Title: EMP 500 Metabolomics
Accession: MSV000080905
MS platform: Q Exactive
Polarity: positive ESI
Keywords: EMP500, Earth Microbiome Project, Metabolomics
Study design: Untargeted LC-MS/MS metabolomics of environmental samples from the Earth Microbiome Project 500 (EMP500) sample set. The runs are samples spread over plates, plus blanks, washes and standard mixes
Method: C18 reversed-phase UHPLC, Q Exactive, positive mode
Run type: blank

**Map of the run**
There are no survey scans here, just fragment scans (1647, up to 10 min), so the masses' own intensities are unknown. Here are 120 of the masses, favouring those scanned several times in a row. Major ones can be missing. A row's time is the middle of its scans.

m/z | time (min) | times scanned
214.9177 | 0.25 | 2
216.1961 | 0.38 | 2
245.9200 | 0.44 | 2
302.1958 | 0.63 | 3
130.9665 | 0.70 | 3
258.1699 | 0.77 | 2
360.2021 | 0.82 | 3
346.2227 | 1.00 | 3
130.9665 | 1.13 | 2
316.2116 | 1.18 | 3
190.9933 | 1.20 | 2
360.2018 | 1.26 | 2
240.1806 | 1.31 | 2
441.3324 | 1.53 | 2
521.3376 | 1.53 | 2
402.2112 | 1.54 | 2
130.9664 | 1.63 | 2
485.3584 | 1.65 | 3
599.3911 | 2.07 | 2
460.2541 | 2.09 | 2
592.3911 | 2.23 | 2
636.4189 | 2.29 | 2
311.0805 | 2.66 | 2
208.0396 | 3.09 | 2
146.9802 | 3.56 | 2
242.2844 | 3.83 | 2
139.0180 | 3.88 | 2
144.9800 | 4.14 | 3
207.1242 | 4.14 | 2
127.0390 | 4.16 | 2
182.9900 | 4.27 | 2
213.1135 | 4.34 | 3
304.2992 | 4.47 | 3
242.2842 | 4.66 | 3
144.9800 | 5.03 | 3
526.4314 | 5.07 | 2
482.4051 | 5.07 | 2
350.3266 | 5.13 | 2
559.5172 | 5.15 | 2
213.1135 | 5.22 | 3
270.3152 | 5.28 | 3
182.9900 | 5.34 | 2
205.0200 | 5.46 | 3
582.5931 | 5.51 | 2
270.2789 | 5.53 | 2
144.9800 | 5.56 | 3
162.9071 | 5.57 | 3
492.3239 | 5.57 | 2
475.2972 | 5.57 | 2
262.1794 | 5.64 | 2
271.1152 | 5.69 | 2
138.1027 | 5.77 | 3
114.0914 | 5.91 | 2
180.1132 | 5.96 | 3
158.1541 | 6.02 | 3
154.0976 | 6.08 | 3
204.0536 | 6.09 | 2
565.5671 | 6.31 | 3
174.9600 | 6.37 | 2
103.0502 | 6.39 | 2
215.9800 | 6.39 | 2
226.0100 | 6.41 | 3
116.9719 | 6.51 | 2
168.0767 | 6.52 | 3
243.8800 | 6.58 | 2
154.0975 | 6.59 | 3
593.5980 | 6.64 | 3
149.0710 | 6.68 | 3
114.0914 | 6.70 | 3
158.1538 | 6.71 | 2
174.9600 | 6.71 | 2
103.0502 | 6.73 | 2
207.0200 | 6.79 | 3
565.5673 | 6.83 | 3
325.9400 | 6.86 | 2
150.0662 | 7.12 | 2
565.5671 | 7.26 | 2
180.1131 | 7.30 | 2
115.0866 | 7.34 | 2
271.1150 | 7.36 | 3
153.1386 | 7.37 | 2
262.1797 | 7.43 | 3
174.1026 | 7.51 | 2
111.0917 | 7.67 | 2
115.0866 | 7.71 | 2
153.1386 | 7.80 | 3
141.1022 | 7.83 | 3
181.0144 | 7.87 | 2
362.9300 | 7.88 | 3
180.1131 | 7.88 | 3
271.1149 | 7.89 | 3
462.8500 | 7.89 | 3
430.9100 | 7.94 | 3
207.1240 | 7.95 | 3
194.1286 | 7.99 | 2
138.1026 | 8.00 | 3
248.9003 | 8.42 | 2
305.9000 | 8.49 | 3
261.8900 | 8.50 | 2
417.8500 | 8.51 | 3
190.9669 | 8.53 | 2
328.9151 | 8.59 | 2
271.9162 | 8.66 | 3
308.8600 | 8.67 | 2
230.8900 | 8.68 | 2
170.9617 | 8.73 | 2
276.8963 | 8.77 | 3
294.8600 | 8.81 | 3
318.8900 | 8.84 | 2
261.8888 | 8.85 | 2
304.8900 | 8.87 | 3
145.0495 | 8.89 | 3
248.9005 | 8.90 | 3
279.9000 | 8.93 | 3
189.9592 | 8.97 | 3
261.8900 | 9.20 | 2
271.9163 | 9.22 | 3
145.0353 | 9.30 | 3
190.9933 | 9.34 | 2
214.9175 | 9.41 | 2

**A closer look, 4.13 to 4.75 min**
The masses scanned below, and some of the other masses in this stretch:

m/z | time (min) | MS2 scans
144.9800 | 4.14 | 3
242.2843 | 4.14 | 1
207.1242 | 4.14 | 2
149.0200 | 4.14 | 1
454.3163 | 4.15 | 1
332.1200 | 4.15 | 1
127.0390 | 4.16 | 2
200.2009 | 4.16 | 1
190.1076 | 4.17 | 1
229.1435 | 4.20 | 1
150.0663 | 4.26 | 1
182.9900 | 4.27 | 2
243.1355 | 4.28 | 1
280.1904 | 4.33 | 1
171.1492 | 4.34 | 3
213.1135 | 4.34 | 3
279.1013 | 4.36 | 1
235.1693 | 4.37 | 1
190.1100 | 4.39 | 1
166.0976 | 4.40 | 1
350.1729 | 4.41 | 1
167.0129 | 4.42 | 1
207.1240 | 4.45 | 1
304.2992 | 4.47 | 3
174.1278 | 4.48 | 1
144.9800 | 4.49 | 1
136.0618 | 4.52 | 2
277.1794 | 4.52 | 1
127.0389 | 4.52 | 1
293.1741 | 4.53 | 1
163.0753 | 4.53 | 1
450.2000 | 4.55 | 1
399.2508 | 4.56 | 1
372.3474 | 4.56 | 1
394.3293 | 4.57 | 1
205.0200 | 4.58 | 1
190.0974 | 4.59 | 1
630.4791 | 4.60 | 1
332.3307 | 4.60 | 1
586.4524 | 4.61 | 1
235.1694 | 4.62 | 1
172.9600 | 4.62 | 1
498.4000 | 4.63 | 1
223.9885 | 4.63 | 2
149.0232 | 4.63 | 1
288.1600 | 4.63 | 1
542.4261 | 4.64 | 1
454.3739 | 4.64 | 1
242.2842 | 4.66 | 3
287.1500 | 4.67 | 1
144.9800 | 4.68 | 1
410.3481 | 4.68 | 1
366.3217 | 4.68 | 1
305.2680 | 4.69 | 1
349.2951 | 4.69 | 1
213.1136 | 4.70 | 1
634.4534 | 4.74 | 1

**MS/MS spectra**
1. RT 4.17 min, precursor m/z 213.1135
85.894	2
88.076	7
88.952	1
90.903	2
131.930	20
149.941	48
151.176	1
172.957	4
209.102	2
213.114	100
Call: Reads as inorganic or metal-containing ion. Confidence 0.80.

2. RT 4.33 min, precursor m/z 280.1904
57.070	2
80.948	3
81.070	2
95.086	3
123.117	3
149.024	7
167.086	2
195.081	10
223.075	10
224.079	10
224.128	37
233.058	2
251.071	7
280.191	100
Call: Losses from the precursor: C4H8 to 224.128. Composition C16H26NO3+; not identified further. This scan alone may not settle the call. Confidence 0.97.

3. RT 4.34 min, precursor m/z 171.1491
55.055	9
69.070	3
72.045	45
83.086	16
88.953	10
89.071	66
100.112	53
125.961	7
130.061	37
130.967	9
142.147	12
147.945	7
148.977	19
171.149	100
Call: Assigned product ions: 100.112 C6H14N+, 89.071 C3H9N2O+. Ion C9H19N2O+, likely [M+H]+ of C9H18N2O; structure open. Confidence 0.90.

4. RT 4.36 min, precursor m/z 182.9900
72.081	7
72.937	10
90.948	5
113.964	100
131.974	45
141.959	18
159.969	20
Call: Reads as inorganic or metal-containing ion. Confidence 0.80.

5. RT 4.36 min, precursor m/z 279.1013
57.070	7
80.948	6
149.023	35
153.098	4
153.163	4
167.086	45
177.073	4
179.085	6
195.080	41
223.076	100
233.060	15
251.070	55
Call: Losses from the precursor: C2H4 to 251.070, C2H6O to 233.060. Assigned product ions: 251.070 C16H11O3+, 223.076 C15H11O2+, 195.080 C14H11O+, 167.086 C13H11+. Ion C18H15O3+, likely [M+H]+ of C18H14O3; structure open. Confidence 0.83.
Candidates, with the chance of each:
- 0.49 2-ethoxy-3-phenylnaphthalene-1,4-dione, CCOC1=C(c2ccccc2)C(=O)c2ccccc2C1=O as [M+H]+
- 0.07 2-ethoxy-6-phenylnaphthalene-1,4-dione, CCOC1=CC(=O)c2cc(-c3ccccc3)ccc2C1=O as [M+H]+
- 0.04 ethyl 2-[3-(2-hydroxyphenyl)prop-2-enoyl]benzoate, CCOC(=O)c1ccccc1C(=O)C=Cc1ccccc1O as [M+H-H2O]+
- 0.03 CCOC1=C(c2ccccc2)C(=O)C(=O)c2ccccc21 as [M+H]+ (in silico)
- 0.37 other

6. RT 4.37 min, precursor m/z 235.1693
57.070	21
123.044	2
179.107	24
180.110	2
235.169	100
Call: Losses from the precursor: C4H8 to 179.107. Likely 3,5-Ditert-butyl-4-hydroxybenzaldehyde, CC(C)(C)c1cc(C=O)cc(C(C)(C)C)c1O (C15H22O2, [M+H]+). Confidence 0.88.
Candidates for C15H22O2 [M+H]+, with the chance of each:
- 0.88 3,5-Ditert-butyl-4-hydroxybenzaldehyde, CC(C)(C)c1cc(C=O)cc(C(C)(C)C)c1O
- 0.06 3,5-Di-tert-butylsalicylaldehyde, CC(C)(C)c1cc(C=O)c(O)c(C(C)(C)C)c1
- 0.06 other

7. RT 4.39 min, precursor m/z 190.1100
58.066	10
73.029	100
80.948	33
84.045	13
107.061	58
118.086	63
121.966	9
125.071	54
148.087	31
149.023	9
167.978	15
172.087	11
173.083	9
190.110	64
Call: Tentative composition C9H12N5+. The call may need more than this one scan.

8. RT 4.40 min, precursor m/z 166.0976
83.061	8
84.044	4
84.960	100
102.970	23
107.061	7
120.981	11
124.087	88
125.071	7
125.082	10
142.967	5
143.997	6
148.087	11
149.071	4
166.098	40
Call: Losses from the precursor: H2O to 148.087, C2H2O to 124.087. Assigned product ions: 148.087 C8H10N3+, 125.071 C6H9N2O+, 124.087 C6H10N3+, 83.061 C4H7N2+. Tentative composition C8H12N3O+.

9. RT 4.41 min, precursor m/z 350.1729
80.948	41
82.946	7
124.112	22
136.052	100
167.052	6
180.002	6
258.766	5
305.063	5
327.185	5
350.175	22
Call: Tentative composition C20H25NNaO3+. This ion alone may not settle the call. Confidence 0.59.

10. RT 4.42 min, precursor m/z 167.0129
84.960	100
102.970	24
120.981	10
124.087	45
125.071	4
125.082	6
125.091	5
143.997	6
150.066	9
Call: Probably not a sample metabolite as such: calcium adduct ion, CaC5H7N2O2+. Confidence 0.89.

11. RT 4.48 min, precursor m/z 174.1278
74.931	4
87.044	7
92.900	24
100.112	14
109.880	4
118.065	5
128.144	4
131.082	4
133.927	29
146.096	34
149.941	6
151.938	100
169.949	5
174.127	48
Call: Losses from the precursor: C2H4 to 146.096. Tentative composition C12H16N+. The call may need more than this one scan. Much of the strong signal is not assigned to this ion.

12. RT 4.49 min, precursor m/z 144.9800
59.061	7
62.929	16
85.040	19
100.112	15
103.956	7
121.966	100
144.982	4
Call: Unassigned.

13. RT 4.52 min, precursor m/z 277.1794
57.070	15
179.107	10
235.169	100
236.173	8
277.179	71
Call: Losses from the precursor: C2H2O to 235.169. Tentatively (2,6-ditert-butyl-4-formylphenyl) acetate, CC(=O)Oc1c(C(C)(C)C)cc(C=O)cc1C(C)(C)C or a related isomer (C17H24O3, [M+H]+). Confidence 0.51.
Candidates for C17H24O3 [M+H]+, with the chance of each:
- 0.27 (2,6-ditert-butyl-4-formylphenyl) acetate, CC(=O)Oc1c(C(C)(C)C)cc(C=O)cc1C(C)(C)C
- 0.05 (2,4-ditert-butyl-6-formylphenyl) acetate, CC(=O)Oc1c(C=O)cc(C(C)(C)C)cc1C(C)(C)C
- 0.03 (3,6-ditert-butyl-2-formylphenyl) acetate, CC(=O)Oc1c(C(C)(C)C)ccc(C(C)(C)C)c1C=O
- 0.03 CC(=O)OC=C1C=C(C(C)(C)C)C(=O)C(C(C)(C)C)=C1
- 0.62 other

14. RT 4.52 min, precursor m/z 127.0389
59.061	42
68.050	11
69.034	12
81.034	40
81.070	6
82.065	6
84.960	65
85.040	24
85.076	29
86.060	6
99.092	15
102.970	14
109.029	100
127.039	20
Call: Losses from the precursor: H2O to 109.029, CH2O2 to 81.034. Composition C6H7O3+; not identified further. This scan alone may not settle the call.

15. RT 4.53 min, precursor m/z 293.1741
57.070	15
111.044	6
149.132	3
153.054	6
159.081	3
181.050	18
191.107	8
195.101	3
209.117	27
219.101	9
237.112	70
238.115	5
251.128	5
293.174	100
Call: Losses from the precursor: C4H8 to 237.112. Fragments: 237.112 C13H17O4+, 209.117 C12H17O3+, 181.050 C9H9O4+. Ion C17H25O4+, likely [M+H]+ of C17H24O4; structure open. Confidence 0.81.

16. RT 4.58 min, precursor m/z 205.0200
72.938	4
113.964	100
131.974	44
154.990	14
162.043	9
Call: Reads as inorganic or metal-containing ion. Confidence 0.80.

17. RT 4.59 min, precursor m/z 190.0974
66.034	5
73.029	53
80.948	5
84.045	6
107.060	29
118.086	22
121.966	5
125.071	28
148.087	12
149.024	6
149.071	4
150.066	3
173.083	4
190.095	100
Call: Losses from the precursor: C2H2O to 148.087. Small ions: 107.060 C6H7N2+, 84.045 C4H6NO+, 66.034 C4H4N+.

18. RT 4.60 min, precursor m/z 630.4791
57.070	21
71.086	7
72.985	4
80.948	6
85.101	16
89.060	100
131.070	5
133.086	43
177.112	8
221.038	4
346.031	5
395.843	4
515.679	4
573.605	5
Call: Tentatively CCCCCCCCCCCOCCOCCOCCOCCOCCOCCOCCOCCOCCOCCO or a related isomer (C31H64O11, [M+NH4]+). Confidence 0.58. Likely class: Organooxygen compounds.

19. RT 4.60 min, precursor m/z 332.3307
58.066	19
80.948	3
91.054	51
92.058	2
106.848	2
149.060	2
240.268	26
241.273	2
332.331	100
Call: [M]+ of C23H42N; probably Benzyl-dimethyl-tetradecylammonium, CCCCCCCCCCCCCC[N+](C)(C)Cc1ccccc1 or a near isomer. Confidence 0.86. Likely class: Benzene and substituted derivatives.

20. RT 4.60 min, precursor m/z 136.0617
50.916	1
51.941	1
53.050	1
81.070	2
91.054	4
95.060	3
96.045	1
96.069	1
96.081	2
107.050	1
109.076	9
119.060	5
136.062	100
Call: Tentative composition C5H6N5+.

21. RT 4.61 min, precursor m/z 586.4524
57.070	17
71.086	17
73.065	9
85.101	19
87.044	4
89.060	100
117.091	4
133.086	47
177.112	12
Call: Tentatively CCCCCCCCCCCOCCOCCOCCOCCOCCOCCOCCOCCOCCO or a related isomer (C29H60O10, [M+NH4]+). Confidence 0.53. Likely class: Organooxygen compounds.

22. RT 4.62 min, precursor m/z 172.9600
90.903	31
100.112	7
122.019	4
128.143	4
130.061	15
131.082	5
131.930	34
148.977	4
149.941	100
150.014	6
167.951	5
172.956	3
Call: Reads as inorganic or metal-containing ion. Confidence 0.80.

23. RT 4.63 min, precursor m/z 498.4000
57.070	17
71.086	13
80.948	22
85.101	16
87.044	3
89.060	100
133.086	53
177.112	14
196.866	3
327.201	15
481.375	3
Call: Tentatively CCCCCCCCCCCOCCOCCOCCOCCOCCOCCOCCO or a related isomer (C25H52O8, [M+NH4]+). Confidence 0.70. Likely class: Organooxygen compounds.

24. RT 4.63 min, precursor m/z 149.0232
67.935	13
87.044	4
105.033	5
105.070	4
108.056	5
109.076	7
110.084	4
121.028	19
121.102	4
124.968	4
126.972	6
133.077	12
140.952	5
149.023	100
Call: Losses from the precursor: CO to 121.028, CO2 to 105.033. Composition C8H5O3+; not identified further. This scan alone may not settle the call.

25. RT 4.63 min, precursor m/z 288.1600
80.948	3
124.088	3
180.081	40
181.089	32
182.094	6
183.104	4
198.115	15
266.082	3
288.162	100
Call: Tentative composition C20H19N2+. What was isolated is the M+1 isotope of that ion. Confidence 0.56.

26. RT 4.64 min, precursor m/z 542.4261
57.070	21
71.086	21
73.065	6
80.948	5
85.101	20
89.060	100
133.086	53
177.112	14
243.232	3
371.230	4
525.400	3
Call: Fragment formulas: 133.086 C6H13O3+, 89.060 C4H9O2+, 71.086 C5H11+, 57.070 C4H9+. Tentatively CCCCCCCCCCCOCCOCCOCCOCCOCCOCCOCCOCCO or a related isomer (C27H56O9, [M+NH4]+). Confidence 0.61.

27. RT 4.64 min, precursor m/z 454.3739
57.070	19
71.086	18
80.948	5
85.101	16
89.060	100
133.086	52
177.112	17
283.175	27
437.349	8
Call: Fragments: 283.175 C12H27O7+, 133.086 C6H13O3+, 89.060 C4H9O2+, 57.070 C4H9+. Tentatively CCCCCCCCCCCOCCOCCOCCOCCOCCOCCO or a related isomer (C23H48O7, [M+NH4]+). Confidence 0.67. Likely class: Organooxygen compounds.

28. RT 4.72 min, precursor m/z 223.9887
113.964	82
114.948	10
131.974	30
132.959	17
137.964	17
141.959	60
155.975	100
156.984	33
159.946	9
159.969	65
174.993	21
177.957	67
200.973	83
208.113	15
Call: Reads as inorganic or metal-containing ion. Confidence 0.80.

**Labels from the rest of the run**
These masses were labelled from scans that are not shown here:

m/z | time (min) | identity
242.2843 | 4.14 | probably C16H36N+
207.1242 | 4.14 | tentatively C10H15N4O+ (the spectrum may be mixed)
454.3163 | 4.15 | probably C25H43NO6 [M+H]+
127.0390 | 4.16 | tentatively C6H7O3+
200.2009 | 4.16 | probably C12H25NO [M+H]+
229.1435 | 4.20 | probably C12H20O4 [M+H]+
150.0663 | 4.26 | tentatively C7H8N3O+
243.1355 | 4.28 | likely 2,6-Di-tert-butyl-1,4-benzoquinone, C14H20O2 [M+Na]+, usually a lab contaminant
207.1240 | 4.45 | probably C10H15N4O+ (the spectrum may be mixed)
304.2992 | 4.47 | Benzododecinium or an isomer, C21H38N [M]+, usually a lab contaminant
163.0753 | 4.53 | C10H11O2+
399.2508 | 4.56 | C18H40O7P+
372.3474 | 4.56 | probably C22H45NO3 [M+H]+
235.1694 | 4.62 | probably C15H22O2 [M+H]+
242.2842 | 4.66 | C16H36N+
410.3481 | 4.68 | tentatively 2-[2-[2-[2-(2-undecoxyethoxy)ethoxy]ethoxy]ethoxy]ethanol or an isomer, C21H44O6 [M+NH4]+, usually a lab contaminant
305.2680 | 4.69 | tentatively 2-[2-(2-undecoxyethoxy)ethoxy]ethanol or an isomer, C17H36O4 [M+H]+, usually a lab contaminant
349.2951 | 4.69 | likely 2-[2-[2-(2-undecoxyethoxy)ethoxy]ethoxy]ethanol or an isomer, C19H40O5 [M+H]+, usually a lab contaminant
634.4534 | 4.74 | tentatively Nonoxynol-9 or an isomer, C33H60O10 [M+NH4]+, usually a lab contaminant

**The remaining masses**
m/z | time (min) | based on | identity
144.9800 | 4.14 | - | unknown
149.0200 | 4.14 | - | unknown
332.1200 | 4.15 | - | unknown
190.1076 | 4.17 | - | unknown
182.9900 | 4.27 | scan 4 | probably an inorganic or metal-containing ion
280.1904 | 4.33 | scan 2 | probably C16H26NO3+
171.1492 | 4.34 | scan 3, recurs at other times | probably C9H18N2O [M+H]+ (perhaps background, or a peak's tail)
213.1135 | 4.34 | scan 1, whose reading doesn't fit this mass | unknown
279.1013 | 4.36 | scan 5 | probably C18H14O3 [M+H]+
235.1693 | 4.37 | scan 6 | likely 3,5-Ditert-butyl-4-hydroxybenzaldehyde, C15H22O2 [M+H]+, usually a lab contaminant
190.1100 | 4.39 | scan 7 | tentatively C9H12N5+
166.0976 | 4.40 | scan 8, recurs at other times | tentatively C8H12N3O+ (perhaps background, or a peak's tail)
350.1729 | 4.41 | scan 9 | tentatively C20H25NNaO3+
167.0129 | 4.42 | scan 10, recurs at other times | probably a calcium adduct ion (perhaps background, or a peak's tail)
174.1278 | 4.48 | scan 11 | tentatively C12H16N+ (the spectrum may be mixed)
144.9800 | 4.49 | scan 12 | unknown
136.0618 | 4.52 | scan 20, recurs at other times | tentatively C5H6N5+ (perhaps background, or a peak's tail)
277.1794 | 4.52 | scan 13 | tentatively (2,6-ditert-butyl-4-formylphenyl) acetate or an isomer, C17H24O3 [M+H]+, usually a lab contaminant
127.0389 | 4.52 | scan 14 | probably C6H7O3+
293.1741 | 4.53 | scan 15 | probably C17H24O4 [M+H]+
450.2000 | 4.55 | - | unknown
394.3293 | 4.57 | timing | probably [M+Na]+ of the molecule that gives 372.3474 (C22H45NO3)
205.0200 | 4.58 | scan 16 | probably an inorganic or metal-containing ion
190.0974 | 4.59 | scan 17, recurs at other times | unknown (perhaps background, or a peak's tail)
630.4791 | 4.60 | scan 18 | tentatively CCCCCCCCCCCOCCOCCOCCOCCOCCOCCOCCOCCOCCOCCO or an isomer, C31H64O11 [M+NH4]+, usually a lab contaminant
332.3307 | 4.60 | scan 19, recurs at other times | likely Benzyl-dimethyl-tetradecylammonium or an isomer, C23H42N [M]+, usually a lab contaminant (perhaps background, or a peak's tail)
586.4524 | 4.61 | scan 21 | tentatively CCCCCCCCCCCOCCOCCOCCOCCOCCOCCOCCOCCOCCO or an isomer, C29H60O10 [M+NH4]+, usually a lab contaminant
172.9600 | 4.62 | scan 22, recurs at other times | probably an inorganic or metal-containing ion (perhaps background, or a peak's tail)
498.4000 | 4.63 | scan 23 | tentatively CCCCCCCCCCCOCCOCCOCCOCCOCCOCCOCCO or an isomer, C25H52O8 [M+NH4]+, usually a lab contaminant
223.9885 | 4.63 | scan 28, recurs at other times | probably an inorganic or metal-containing ion (perhaps background, or a peak's tail)
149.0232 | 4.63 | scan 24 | probably C8H5O3+
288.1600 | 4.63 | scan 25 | perhaps an isotope peak of C20H19N2+
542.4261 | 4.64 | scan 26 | tentatively CCCCCCCCCCCOCCOCCOCCOCCOCCOCCOCCOCCO or an isomer, C27H56O9 [M+NH4]+, usually a lab contaminant
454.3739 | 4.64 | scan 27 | tentatively CCCCCCCCCCCOCCOCCOCCOCCOCCOCCO or an isomer, C23H48O7 [M+NH4]+, usually a lab contaminant
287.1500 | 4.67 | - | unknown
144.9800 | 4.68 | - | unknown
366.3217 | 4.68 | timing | probably [M+NH4]+ of the molecule that gives 349.2951 (C19H40O5), usually a lab contaminant
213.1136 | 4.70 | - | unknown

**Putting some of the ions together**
- At 4.56 min, 2 masses probably come from one molecule, C22H45NO3: 372.3474 [M+H]+ and 394.3293 [M+Na]+.
- At 4.69 min, 2 masses probably come from one molecule, likely 2-[2-[2-(2-undecoxyethoxy)ethoxy]ethoxy]ethanol or an isomer (C19H40O5), usually a lab contaminant: 349.2951 [M+H]+ and 366.3217 [M+NH4]+.